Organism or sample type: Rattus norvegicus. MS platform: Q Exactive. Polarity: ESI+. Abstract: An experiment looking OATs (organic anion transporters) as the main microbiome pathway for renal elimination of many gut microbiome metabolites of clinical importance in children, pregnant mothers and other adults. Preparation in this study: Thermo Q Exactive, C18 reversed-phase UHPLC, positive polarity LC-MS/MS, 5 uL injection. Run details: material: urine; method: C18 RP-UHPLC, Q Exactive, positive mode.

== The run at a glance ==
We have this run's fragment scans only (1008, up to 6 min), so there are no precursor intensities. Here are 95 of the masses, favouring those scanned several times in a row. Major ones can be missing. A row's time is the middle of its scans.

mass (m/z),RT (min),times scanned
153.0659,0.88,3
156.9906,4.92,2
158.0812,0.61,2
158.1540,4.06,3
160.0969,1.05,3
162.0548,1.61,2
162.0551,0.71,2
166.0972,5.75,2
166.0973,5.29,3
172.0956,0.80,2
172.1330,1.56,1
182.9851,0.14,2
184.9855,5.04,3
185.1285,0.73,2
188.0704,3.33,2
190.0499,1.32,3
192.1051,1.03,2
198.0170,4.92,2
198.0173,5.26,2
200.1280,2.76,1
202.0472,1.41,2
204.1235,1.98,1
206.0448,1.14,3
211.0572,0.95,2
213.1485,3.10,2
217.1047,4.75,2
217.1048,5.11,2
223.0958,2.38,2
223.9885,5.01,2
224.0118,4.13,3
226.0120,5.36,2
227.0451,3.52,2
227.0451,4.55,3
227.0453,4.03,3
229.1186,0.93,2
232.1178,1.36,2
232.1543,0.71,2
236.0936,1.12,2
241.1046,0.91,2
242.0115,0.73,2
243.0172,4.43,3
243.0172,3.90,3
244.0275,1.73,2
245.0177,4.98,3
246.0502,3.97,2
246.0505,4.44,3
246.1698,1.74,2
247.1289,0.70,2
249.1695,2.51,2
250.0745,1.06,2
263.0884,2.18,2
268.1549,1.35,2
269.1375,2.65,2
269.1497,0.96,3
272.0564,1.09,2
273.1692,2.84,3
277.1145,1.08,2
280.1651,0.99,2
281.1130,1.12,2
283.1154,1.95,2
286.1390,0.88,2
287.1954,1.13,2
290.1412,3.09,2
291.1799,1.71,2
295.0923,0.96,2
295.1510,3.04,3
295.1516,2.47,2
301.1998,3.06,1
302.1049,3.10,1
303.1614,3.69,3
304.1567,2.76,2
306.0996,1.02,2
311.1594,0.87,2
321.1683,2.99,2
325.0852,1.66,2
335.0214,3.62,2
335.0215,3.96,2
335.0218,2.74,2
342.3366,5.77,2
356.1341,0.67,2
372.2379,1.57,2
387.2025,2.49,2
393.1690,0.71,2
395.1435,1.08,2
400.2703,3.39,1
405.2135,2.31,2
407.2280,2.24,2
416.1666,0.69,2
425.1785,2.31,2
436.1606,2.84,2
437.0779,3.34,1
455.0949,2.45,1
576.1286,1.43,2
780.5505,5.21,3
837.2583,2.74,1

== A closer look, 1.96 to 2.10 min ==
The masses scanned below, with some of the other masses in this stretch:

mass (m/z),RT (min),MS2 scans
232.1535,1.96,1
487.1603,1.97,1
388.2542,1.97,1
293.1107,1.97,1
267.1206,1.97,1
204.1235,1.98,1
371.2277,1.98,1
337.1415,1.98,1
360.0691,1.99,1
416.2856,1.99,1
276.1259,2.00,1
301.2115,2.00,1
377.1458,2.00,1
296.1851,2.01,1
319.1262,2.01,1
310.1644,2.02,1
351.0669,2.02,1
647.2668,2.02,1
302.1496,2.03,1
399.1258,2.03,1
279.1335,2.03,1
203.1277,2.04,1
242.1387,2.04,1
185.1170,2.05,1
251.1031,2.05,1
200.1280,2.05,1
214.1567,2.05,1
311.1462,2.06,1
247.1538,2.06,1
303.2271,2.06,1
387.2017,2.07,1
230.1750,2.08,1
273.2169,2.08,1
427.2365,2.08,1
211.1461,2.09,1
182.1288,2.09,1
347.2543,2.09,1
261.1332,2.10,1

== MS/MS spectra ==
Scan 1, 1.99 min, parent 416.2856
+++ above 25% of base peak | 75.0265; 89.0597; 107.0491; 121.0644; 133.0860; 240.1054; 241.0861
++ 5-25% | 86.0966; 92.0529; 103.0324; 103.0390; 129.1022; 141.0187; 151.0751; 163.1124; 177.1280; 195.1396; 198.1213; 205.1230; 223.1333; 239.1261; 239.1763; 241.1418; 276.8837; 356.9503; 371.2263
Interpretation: Tentative composition C18H42NO9+. This scan alone may not settle the call. Much of the strong signal is not assigned to this ion.

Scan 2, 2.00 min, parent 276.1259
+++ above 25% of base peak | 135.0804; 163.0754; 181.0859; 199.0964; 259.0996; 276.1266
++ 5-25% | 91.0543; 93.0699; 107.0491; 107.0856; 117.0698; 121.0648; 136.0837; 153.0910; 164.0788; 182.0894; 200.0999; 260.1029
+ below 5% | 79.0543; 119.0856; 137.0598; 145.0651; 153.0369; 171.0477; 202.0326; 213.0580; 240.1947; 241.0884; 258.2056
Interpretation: The ion is C12H22NO4S+.
Assigned peaks: 276.1266 C12H22NO4S+ precursor | 259.0996 C12H19O4S+ | 241.0884 C12H17O3S+ | 213.0580 C10H13O3S+ | 199.0964 C10H15O4+ | 181.0859 C10H13O3+ | 163.0754 C10H11O2+ | 153.0910 C9H13O2+ | 145.0651 C10H9O+ | 135.0804 C9H11O+ | 121.0648 C8H9O+ | 117.0698 C9H9+ | 107.0856 C8H11+ | 107.0491 C7H7O+ | 93.0699 C7H9+ | 91.0543 C7H7+

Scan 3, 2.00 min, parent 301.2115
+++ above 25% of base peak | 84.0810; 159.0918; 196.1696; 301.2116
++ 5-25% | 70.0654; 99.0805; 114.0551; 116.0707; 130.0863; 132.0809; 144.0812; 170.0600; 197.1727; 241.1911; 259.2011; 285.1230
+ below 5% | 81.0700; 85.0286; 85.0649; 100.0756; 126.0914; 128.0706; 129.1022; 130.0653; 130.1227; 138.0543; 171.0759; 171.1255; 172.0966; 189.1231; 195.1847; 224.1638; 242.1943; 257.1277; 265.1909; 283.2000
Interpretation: C15H29N2O4+; most likely C15H28N2O4 as [M+H]+. No structure assigned.
Chance of each structure for C15H28N2O4 [M+H]+: CCCCCCC(=O)NCCCCC(NC(C)=O)C(=O)O (in silico) 15% | CCCCCCC(=O)NC(CCCCNC(C)=O)C(=O)O (in silico) 3% | none of these 82%
Assigned peaks: 301.2116 C15H29N2O4+ precursor | 265.1909 C15H25N2O2+ | 259.2011 C13H27N2O3+ | 241.1911 C13H25N2O2+ | 196.1696 C12H22NO+ | 195.1847 C12H23N2+ | 189.1231 C8H17N2O3+ | 172.0966 C8H14NO3+ | 159.0918 C10H11N2+ | 144.0812 C10H10N+ | 132.0809 C9H10N+ | 130.1227 C7H16NO+ | 130.0863 C6H12NO2+ | 130.0653 C9H8N+ | 129.1022 C6H13N2O+ | 128.0706 C6H10NO2+ | 126.0914 C7H12NO+ | 116.0707 C5H10NO2+ | 114.0551 C5H8NO2+ | 100.0756 C5H10NO+ | 99.0805 C6H11O+ | 85.0649 C5H9O+ | 84.0810 C5H10N+ | 81.0700 C6H9+ | 70.0654 C4H8N+

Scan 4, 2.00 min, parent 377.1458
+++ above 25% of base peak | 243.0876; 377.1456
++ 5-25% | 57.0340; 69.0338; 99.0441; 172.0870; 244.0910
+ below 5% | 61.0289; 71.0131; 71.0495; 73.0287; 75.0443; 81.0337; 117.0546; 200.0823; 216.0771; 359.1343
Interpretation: Level 2: Riboflavin | C17H20N4O6 | [M+H]+ | Cc1cc2nc3c(=O)[nH]c(=O)nc-3n(CC(O)C(O)C(O)CO)c2cc1C. (Organoheterocyclic compounds / Pteridines and derivatives).
Assigned peaks: 377.1456 C17H21N4O6+ precursor | 359.1343 C17H19N4O5+ | 243.0876 C12H11N4O2+ | 216.0771 C11H10N3O2+ | 200.0823 C11H10N3O+ | 172.0870 C10H10N3+ | 117.0546 C5H9O3+ | 99.0441 C5H7O2+ | 81.0337 C5H5O+ | 75.0443 C3H7O2+ | 73.0287 C3H5O2+ | 71.0495 C4H7O+ | 71.0131 C3H3O2+ | 69.0338 C4H5O+ | 61.0289 C2H5O2+ | 57.0340 C3H5O+

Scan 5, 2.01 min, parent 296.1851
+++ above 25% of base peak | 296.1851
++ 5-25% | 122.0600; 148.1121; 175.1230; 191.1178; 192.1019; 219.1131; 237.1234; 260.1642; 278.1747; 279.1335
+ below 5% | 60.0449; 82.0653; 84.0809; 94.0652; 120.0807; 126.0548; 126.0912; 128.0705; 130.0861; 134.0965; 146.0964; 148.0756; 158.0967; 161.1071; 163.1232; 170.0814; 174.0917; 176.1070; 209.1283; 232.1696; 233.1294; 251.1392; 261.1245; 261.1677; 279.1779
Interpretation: Losses from the precursor: H2O to 278.1747, 2 H2O to 260.1642. Fragments with one fitting formula: 170.0814 C8H12NO3+, 163.1232 C10H15N2+, 161.1071 C10H13N2+, 148.1121 C10H14N+, 146.0964 C10H12N+, 134.0965 C9H12N+, 130.0861 C6H12NO2+, 128.0705 C6H10NO2+, 126.0912 C7H12NO+, 126.0548 C6H8NO2+, 122.0600 C7H8NO+, 120.0807 C8H10N+, 94.0652 C6H8N+, 84.0809 C5H10N+, 82.0653 C5H8N+, 60.0449 C2H6NO+.

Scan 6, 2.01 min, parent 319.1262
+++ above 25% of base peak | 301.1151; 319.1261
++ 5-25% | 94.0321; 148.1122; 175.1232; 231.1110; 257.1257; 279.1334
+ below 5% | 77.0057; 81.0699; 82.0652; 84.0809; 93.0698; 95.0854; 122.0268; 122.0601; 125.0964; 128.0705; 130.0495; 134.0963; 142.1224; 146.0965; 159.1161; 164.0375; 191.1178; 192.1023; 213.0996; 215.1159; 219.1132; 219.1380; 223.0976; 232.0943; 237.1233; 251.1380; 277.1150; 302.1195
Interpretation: C14H20N2NaO5+; most likely C14H20N2O5 as [M+Na]+. No structure assigned. Class: Carboxylic acids and derivatives.
Chance of each structure for C14H20N2O5 [M+Na]+: CC(=O)NC(CCCCn1c(C=O)ccc1CO)C(=O)O (in silico) 16% | CC=CC1CC(C(=O)O)N2C(=O)CC(O)C(NC(C)=O)C12 7% | CC(=O)NC(CCCC[n+]1cc([O-])ccc1CO)C(=O)O 3% | none of these 74%
Assigned peaks: 319.1261 C14H20N2NaO5+ precursor | 301.1151 C14H18N2NaO4+ | 279.1334 C14H19N2O4+ | 257.1257 C13H18N2NaO2+ | 237.1233 C12H17N2O3+ | 232.0943 C11H15NNaO3+ | 231.1110 C11H16N2NaO2+ | 219.1132 C12H15N2O2+ | 215.1159 C11H16N2NaO+ | 213.0996 C11H14N2NaO+ | 192.1023 C11H14NO2+ | 191.1178 C11H15N2O+ | 175.1232 C11H15N2+ | 148.1122 C10H14N+ | 134.0963 C9H12N+ | 130.0495 C5H8NO3+ | 122.0601 C7H8NO+ | 84.0809 C5H10N+

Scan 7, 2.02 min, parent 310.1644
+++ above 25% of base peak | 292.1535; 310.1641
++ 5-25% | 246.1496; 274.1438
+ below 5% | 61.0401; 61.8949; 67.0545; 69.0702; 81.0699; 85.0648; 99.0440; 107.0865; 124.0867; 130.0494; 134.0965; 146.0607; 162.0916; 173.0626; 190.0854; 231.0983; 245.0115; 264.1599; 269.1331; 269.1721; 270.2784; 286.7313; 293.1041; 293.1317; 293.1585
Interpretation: The ion is C16H24NO5+.
Assigned peaks: 310.1641 C16H24NO5+ precursor | 292.1535 C16H22NO4+ | 274.1438 C16H20NO3+ | 264.1599 C15H22NO3+ | 246.1496 C15H20NO2+ | 190.0854 C11H12NO2+ | 162.0916 C10H12NO+ | 130.0494 C5H8NO3+ | 81.0699 C6H9+ | 69.0702 C5H9+ | 67.0545 C5H7+

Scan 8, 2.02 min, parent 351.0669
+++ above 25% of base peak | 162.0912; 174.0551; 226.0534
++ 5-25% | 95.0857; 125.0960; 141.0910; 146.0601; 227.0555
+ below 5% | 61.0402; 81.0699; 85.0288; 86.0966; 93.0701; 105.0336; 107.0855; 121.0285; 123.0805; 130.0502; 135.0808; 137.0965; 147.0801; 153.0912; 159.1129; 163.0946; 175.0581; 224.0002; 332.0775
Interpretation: C12H19N2O6S2+; most likely C12H18N2O6S2 as [M+H]+. No structure assigned.
Chance of each structure for C12H18N2O6S2 [M+H]+: CCCNS(=O)(=O)c1ccc(C(=O)NCCS(=O)(=O)O)cc1 (in silico) 19% | none of these 81%
Assigned peaks: 226.0534 C10H12NO3S+ | 174.0551 C10H8NO2+ | 162.0912 C10H12NO+ | 146.0601 C9H8NO+ | 141.0910 C8H13O2+ | 125.0960 C8H13O+ | 95.0857 C7H11+

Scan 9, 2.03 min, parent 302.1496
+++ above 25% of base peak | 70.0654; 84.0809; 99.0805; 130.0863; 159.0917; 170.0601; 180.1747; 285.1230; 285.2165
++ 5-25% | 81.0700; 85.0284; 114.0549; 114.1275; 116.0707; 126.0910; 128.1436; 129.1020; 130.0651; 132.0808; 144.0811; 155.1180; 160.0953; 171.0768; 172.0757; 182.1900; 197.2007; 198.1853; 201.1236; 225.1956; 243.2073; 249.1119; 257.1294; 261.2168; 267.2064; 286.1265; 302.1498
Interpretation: Likely trp-pro, NC(Cc1c[nH]c2ccccc12)C(=O)N1CCCC1C(=O)O or a close isomer (C16H19N3O3, [M+H]+). Class: Carboxylic acids and derivatives.
Chance of each structure for C16H19N3O3 [M+H]+: trp-pro, NC(Cc1c[nH]c2ccccc12)C(=O)N1CCCC1C(=O)O 43% | NC(Cc1cc2ccccc2[nH]1)C(=O)N1CCCC1C(=O)O 4% | none of these 53%
Assigned peaks: 302.1498 C16H20N3O3+ precursor | 285.1230 C16H17N2O3+ | 257.1294 C15H17N2O2+ | 172.0757 C11H10NO+ | 171.0768 C7H11N2O3+ | 170.0601 C11H8NO+ | 159.0917 C10H11N2+ | 155.1180 C8H15N2O+ | 144.0811 C10H10N+ | 132.0808 C9H10N+ | 130.0863 C6H12NO2+ | 130.0651 C9H8N+ | 129.1020 C6H13N2O+ | 126.0910 C7H12NO+ | 116.0707 C5H10NO2+ | 114.0549 C5H8NO2+ | 99.0805 C6H11O+ | 85.0284 C4H5O2+ | 84.0809 C5H10N+ | 81.0700 C6H9+ | 70.0654 C4H8N+

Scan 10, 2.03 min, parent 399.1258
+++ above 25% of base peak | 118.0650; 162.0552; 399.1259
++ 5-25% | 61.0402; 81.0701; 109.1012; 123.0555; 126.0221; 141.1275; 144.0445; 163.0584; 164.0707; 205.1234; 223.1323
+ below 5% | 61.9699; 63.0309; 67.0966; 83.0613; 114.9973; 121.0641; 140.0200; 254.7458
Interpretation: Likely Riboflavin, Cc1cc2nc3c(=O)[nH]c(=O)nc-3n(CC(O)C(O)C(O)CO)c2cc1C (C17H20N4O6, [M+Na]+). Another ion of the same compound would help confirm this.
Assigned peaks: 399.1259 C17H20N4NaO6+ precursor | 223.1323 C13H19O3+ | 164.0707 C9H10NO2+ | 162.0552 C9H8NO2+ | 144.0445 C9H6NO+ | 141.1275 C9H17O+ | 123.0555 C6H7N2O+ | 121.0641 C8H9O+ | 118.0650 C8H8N+ | 109.1012 C8H13+ | 83.0613 C4H7N2+ | 81.0701 C6H9+

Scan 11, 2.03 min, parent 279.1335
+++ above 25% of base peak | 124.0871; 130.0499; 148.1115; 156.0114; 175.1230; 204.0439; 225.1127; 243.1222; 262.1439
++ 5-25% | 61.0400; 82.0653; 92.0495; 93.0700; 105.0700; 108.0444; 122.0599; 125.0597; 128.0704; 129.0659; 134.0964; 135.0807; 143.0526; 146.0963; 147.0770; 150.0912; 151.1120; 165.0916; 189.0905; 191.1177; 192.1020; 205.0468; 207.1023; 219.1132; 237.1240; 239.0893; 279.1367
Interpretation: Appears at about the same time as scan 6, and the two masses fit one molecule, C14H20N2O5, as [M+Na]+ there and [M+H-H2O]+ here. So this ion is probably C14H19N2O4+.
Assigned peaks: 279.1367 C14H19N2O4+ precursor | 237.1240 C12H17N2O3+ | 225.1127 C12H17O4+ | 219.1132 C12H15N2O2+ | 207.1023 C12H15O3+ | 192.1020 C11H14NO2+ | 191.1177 C11H15N2O+ | 189.0905 C12H13O2+ | 175.1230 C11H15N2+ | 165.0916 C10H13O2+ | 151.1120 C10H15O+ | 150.0912 C9H12NO+ | 148.1115 C10H14N+ | 147.0770 C5H11N2O3+ | 146.0963 C10H12N+ | 135.0807 C9H11O+ | 134.0964 C9H12N+ | 130.0499 C5H8NO3+ | 129.0659 C5H9N2O2+ | 128.0704 C6H10NO2+ | 125.0597 C7H9O2+ | 122.0599 C7H8NO+ | 108.0444 C6H6NO+ | 105.0700 C8H9+ | 93.0700 C7H9+ | 92.0495 C6H6N+ | 82.0653 C5H8N+

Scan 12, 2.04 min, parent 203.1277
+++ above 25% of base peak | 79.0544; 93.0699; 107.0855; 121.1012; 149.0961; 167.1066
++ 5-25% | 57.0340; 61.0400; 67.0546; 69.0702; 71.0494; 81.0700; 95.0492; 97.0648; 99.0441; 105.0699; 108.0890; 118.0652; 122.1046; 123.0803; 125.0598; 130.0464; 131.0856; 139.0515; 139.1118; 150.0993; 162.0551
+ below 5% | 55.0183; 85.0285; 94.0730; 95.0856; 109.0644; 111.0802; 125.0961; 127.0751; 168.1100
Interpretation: C10H19O4+; most likely C10H18O4 as [M+H]+. No structure assigned.
Assigned peaks: 167.1066 C10H15O2+ | 149.0961 C10H13O+ | 139.1118 C9H15O+ | 131.0856 C10H11+ | 125.0598 C7H9O2+ | 123.0803 C8H11O+ | 121.1012 C9H13+ | 107.0855 C8H11+ | 105.0699 C8H9+ | 99.0441 C5H7O2+ | 97.0648 C6H9O+ | 95.0492 C6H7O+ | 93.0699 C7H9+ | 85.0285 C4H5O2+ | 81.0700 C6H9+ | 79.0544 C6H7+ | 71.0494 C4H7O+ | 69.0702 C5H9+ | 67.0546 C5H7+ | 57.0340 C3H5O+ | 55.0183 C3H3O+

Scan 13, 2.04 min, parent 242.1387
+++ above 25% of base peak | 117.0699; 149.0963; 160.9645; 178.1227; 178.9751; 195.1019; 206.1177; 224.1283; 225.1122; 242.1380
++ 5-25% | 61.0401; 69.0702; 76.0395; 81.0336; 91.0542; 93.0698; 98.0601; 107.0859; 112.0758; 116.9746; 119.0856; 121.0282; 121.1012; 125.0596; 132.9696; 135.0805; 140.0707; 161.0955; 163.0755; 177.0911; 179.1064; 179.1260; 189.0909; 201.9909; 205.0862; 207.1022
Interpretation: The ion is C12H20NO4+.
Assigned peaks: 242.1380 C12H20NO4+ precursor | 225.1122 C12H17O4+ | 224.1283 C12H18NO3+ | 207.1022 C12H15O3+ | 206.1177 C12H16NO2+ | 195.1019 C11H15O3+ | 189.0909 C12H13O2+ | 179.1064 C11H15O2+ | 178.1227 C11H16NO+ | 177.0911 C11H13O2+ | 163.0755 C10H11O2+ | 161.0955 C11H13O+ | 149.0963 C10H13O+ | 140.0707 C7H10NO2+ | 135.0805 C9H11O+ | 125.0596 C7H9O2+ | 121.1012 C9H13+ | 121.0282 C7H5O2+ | 119.0856 C9H11+ | 117.0699 C9H9+ | 112.0758 C6H10NO+ | 107.0859 C8H11+ | 98.0601 C5H8NO+ | 93.0698 C7H9+ | 91.0542 C7H7+ | 81.0336 C5H5O+ | 76.0395 C2H6NO2+ | 69.0702 C5H9+

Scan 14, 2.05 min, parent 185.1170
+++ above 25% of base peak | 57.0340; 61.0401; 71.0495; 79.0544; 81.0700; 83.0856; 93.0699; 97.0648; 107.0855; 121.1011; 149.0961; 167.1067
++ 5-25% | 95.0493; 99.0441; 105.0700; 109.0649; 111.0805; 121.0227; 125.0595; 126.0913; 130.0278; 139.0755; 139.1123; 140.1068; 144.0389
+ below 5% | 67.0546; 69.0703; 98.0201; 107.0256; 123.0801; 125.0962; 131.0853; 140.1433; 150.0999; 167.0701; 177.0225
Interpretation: Appears at about the same time as scan 12, and the two masses fit one molecule, C10H18O4, as [M+H]+ there and [M+H-H2O]+ here. So this ion is probably C10H17O3+.
Assigned peaks: 167.1067 C10H15O2+ | 149.0961 C10H13O+ | 139.1123 C9H15O+ | 139.0755 C8H11O2+ | 131.0853 C10H11+ | 125.0962 C8H13O+ | 125.0595 C7H9O2+ | 121.1011 C9H13+ | 111.0805 C7H11O+ | 109.0649 C7H9O+ | 107.0855 C8H11+ | 105.0700 C8H9+ | 99.0441 C5H7O2+ | 97.0648 C6H9O+ | 95.0493 C6H7O+ | 93.0699 C7H9+ | 83.0856 C6H11+ | 81.0700 C6H9+ | 79.0544 C6H7+ | 71.0495 C4H7O+ | 69.0703 C5H9+ | 67.0546 C5H7+ | 57.0340 C3H5O+

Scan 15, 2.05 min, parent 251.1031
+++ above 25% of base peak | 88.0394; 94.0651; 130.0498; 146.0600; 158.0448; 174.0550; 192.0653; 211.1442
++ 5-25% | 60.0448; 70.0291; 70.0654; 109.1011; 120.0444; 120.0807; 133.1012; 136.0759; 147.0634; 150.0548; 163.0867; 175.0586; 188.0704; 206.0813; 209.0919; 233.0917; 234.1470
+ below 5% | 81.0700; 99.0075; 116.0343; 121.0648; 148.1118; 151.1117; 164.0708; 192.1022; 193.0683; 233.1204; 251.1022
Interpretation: Level 3: C12H14N2O4 | [M+H]+ | CC(=O)NC(CC(=O)c1ccccc1N)C(=O)O or isomer.
Assigned peaks: 251.1022 C12H15N2O4+ precursor | 233.0917 C12H13N2O3+ | 209.0919 C10H13N2O3+ | 192.0653 C10H10NO3+ | 174.0550 C10H8NO2+ | 164.0708 C9H10NO2+ | 163.0867 C9H11N2O+ | 158.0448 C6H8NO4+ | 150.0548 C8H8NO2+ | 146.0600 C9H8NO+ | 136.0759 C8H10NO+ | 130.0498 C5H8NO3+ | 121.0648 C8H9O+ | 120.0444 C7H6NO+ | 116.0343 C4H6NO3+ | 99.0075 C4H3O3+ | 94.0651 C6H8N+ | 88.0394 C3H6NO2+ | 81.0700 C6H9+ | 70.0291 C3H4NO+ | 60.0448 C2H6NO+

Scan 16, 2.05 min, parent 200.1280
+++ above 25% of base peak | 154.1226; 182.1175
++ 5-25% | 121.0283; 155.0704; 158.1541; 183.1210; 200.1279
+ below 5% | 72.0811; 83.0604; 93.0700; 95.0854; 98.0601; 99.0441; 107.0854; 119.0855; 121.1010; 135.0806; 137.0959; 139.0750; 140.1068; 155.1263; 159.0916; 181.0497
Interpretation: The ion is C10H18NO3+.
Assigned peaks: 200.1279 C10H18NO3+ precursor | 182.1175 C10H16NO2+ | 155.0704 C8H11O3+ | 154.1226 C9H16NO+ | 135.0806 C9H11O+

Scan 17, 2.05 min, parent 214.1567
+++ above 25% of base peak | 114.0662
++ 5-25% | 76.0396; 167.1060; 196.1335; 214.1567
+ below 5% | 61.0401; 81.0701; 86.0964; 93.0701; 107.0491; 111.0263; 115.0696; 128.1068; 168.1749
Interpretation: Fragments with one fitting formula: 114.0662 C4H8N3O+, 76.0396 C2H6NO2+.

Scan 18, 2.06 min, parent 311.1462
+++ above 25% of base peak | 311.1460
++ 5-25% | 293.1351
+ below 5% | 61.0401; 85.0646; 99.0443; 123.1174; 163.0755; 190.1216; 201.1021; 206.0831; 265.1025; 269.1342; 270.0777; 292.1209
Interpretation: Losses from the precursor: H2O to 293.1351. Fragments with one fitting formula: 123.1174 C9H15+, 99.0443 C5H7O2+, 85.0646 C5H9O+.

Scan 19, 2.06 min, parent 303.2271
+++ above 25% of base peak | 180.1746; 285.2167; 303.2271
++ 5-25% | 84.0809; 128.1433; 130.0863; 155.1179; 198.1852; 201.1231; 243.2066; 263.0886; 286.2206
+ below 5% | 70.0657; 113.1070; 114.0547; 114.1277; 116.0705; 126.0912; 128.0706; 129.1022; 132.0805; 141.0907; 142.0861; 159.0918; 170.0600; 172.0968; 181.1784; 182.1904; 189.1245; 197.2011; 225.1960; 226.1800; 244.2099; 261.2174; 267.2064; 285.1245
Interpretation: C15H31N2O4+; most likely C15H30N2O4 as [M+H]+. No structure assigned. Class: Carboxylic acids and derivatives.
Chance of each structure for C15H30N2O4 [M+H]+: CCCCCC(O)CNCCCCC(NC(C)=O)C(=O)O (in silico) 15% | none of these 85%
Assigned peaks: 303.2271 C15H31N2O4+ precursor | 285.2167 C15H29N2O3+ | 267.2064 C15H27N2O2+ | 261.2174 C13H29N2O3+ | 243.2066 C13H27N2O2+ | 226.1800 C13H24NO2+ | 225.1960 C13H25N2O+ | 201.1231 C9H17N2O3+ | 198.1852 C12H24NO+ | 197.2011 C12H25N2+ | 182.1904 C12H24N+ | 180.1746 C12H22N+ | 172.0968 C8H14NO3+ | 159.0918 C10H11N2+ | 155.1179 C8H15N2O+ | 142.0861 C7H12NO2+ | 141.0907 C8H13O2+ | 130.0863 C6H12NO2+ | 129.1022 C6H13N2O+ | 128.1433 C8H18N+ | 126.0912 C7H12NO+ | 114.1277 C7H16N+ | 113.1070 C6H13N2+ | 84.0809 C5H10N+ | 70.0657 C4H8N+

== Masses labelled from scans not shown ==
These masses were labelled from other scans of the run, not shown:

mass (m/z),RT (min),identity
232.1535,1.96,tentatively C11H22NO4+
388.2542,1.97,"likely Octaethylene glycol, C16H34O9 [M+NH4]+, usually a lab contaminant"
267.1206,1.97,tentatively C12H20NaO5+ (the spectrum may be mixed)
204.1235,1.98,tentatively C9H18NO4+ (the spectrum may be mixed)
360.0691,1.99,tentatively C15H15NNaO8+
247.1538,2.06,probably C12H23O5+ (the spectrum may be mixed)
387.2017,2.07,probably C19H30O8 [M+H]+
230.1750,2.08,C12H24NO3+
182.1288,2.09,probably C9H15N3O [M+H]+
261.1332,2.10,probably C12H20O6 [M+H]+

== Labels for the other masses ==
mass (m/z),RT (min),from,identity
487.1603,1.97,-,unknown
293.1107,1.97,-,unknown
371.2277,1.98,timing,"probably [M+H]+ of the molecule that gives 388.2542 (likely Octaethylene glycol), usually a lab contaminant"
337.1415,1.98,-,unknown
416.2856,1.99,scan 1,tentatively C18H42NO9+ (the spectrum may be mixed)
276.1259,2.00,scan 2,C12H22NO4S+
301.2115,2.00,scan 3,probably C15H28N2O4 [M+H]+
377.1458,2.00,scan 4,"putatively Riboflavin, C17H20N4O6 [M+H]+"
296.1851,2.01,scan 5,unknown
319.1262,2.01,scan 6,probably C14H20N2O5 [M+Na]+
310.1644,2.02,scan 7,C16H24NO5+
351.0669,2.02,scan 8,probably C12H18N2O6S2 [M+H]+
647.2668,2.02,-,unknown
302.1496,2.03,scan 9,"likely trp-pro or an isomer, C16H19N3O3 [M+H]+"
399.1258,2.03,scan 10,"likely Riboflavin, C17H20N4O6 [M+Na]+"
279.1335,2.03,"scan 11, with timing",probably [M+H-H2O]+ of the molecule that gives 319.1262 (C14H20N2O5)
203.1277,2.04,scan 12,probably C10H18O4 [M+H]+
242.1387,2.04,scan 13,C12H20NO4+
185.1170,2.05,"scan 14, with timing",probably [M+H-H2O]+ of the molecule that gives 203.1277 (C10H18O4)
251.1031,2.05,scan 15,"tentatively CC(=O)NC(CC(=O)c1ccccc1N)C(=O)O or an isomer, C12H14N2O4 [M+H]+"
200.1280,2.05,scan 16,C10H18NO3+
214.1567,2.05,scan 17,unknown
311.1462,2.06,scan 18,unknown
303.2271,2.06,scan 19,probably C15H30N2O4 [M+H]+
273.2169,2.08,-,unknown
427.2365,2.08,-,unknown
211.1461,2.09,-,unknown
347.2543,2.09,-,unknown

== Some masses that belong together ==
- At 1.97 min, 2 masses probably come from one molecule, likely Octaethylene glycol (C16H34O9), usually a lab contaminant: 388.2542 [M+NH4]+ and 371.2277 [M+H]+.
- At 2.01 min, 2 masses probably come from one molecule, C14H20N2O5: 319.1262 [M+Na]+ and 279.1335 [M+H-H2O]+.
- At 2.04 min, 2 masses probably come from one molecule, C10H18O4: 203.1277 [M+H]+ and 185.1170 [M+H-H2O]+.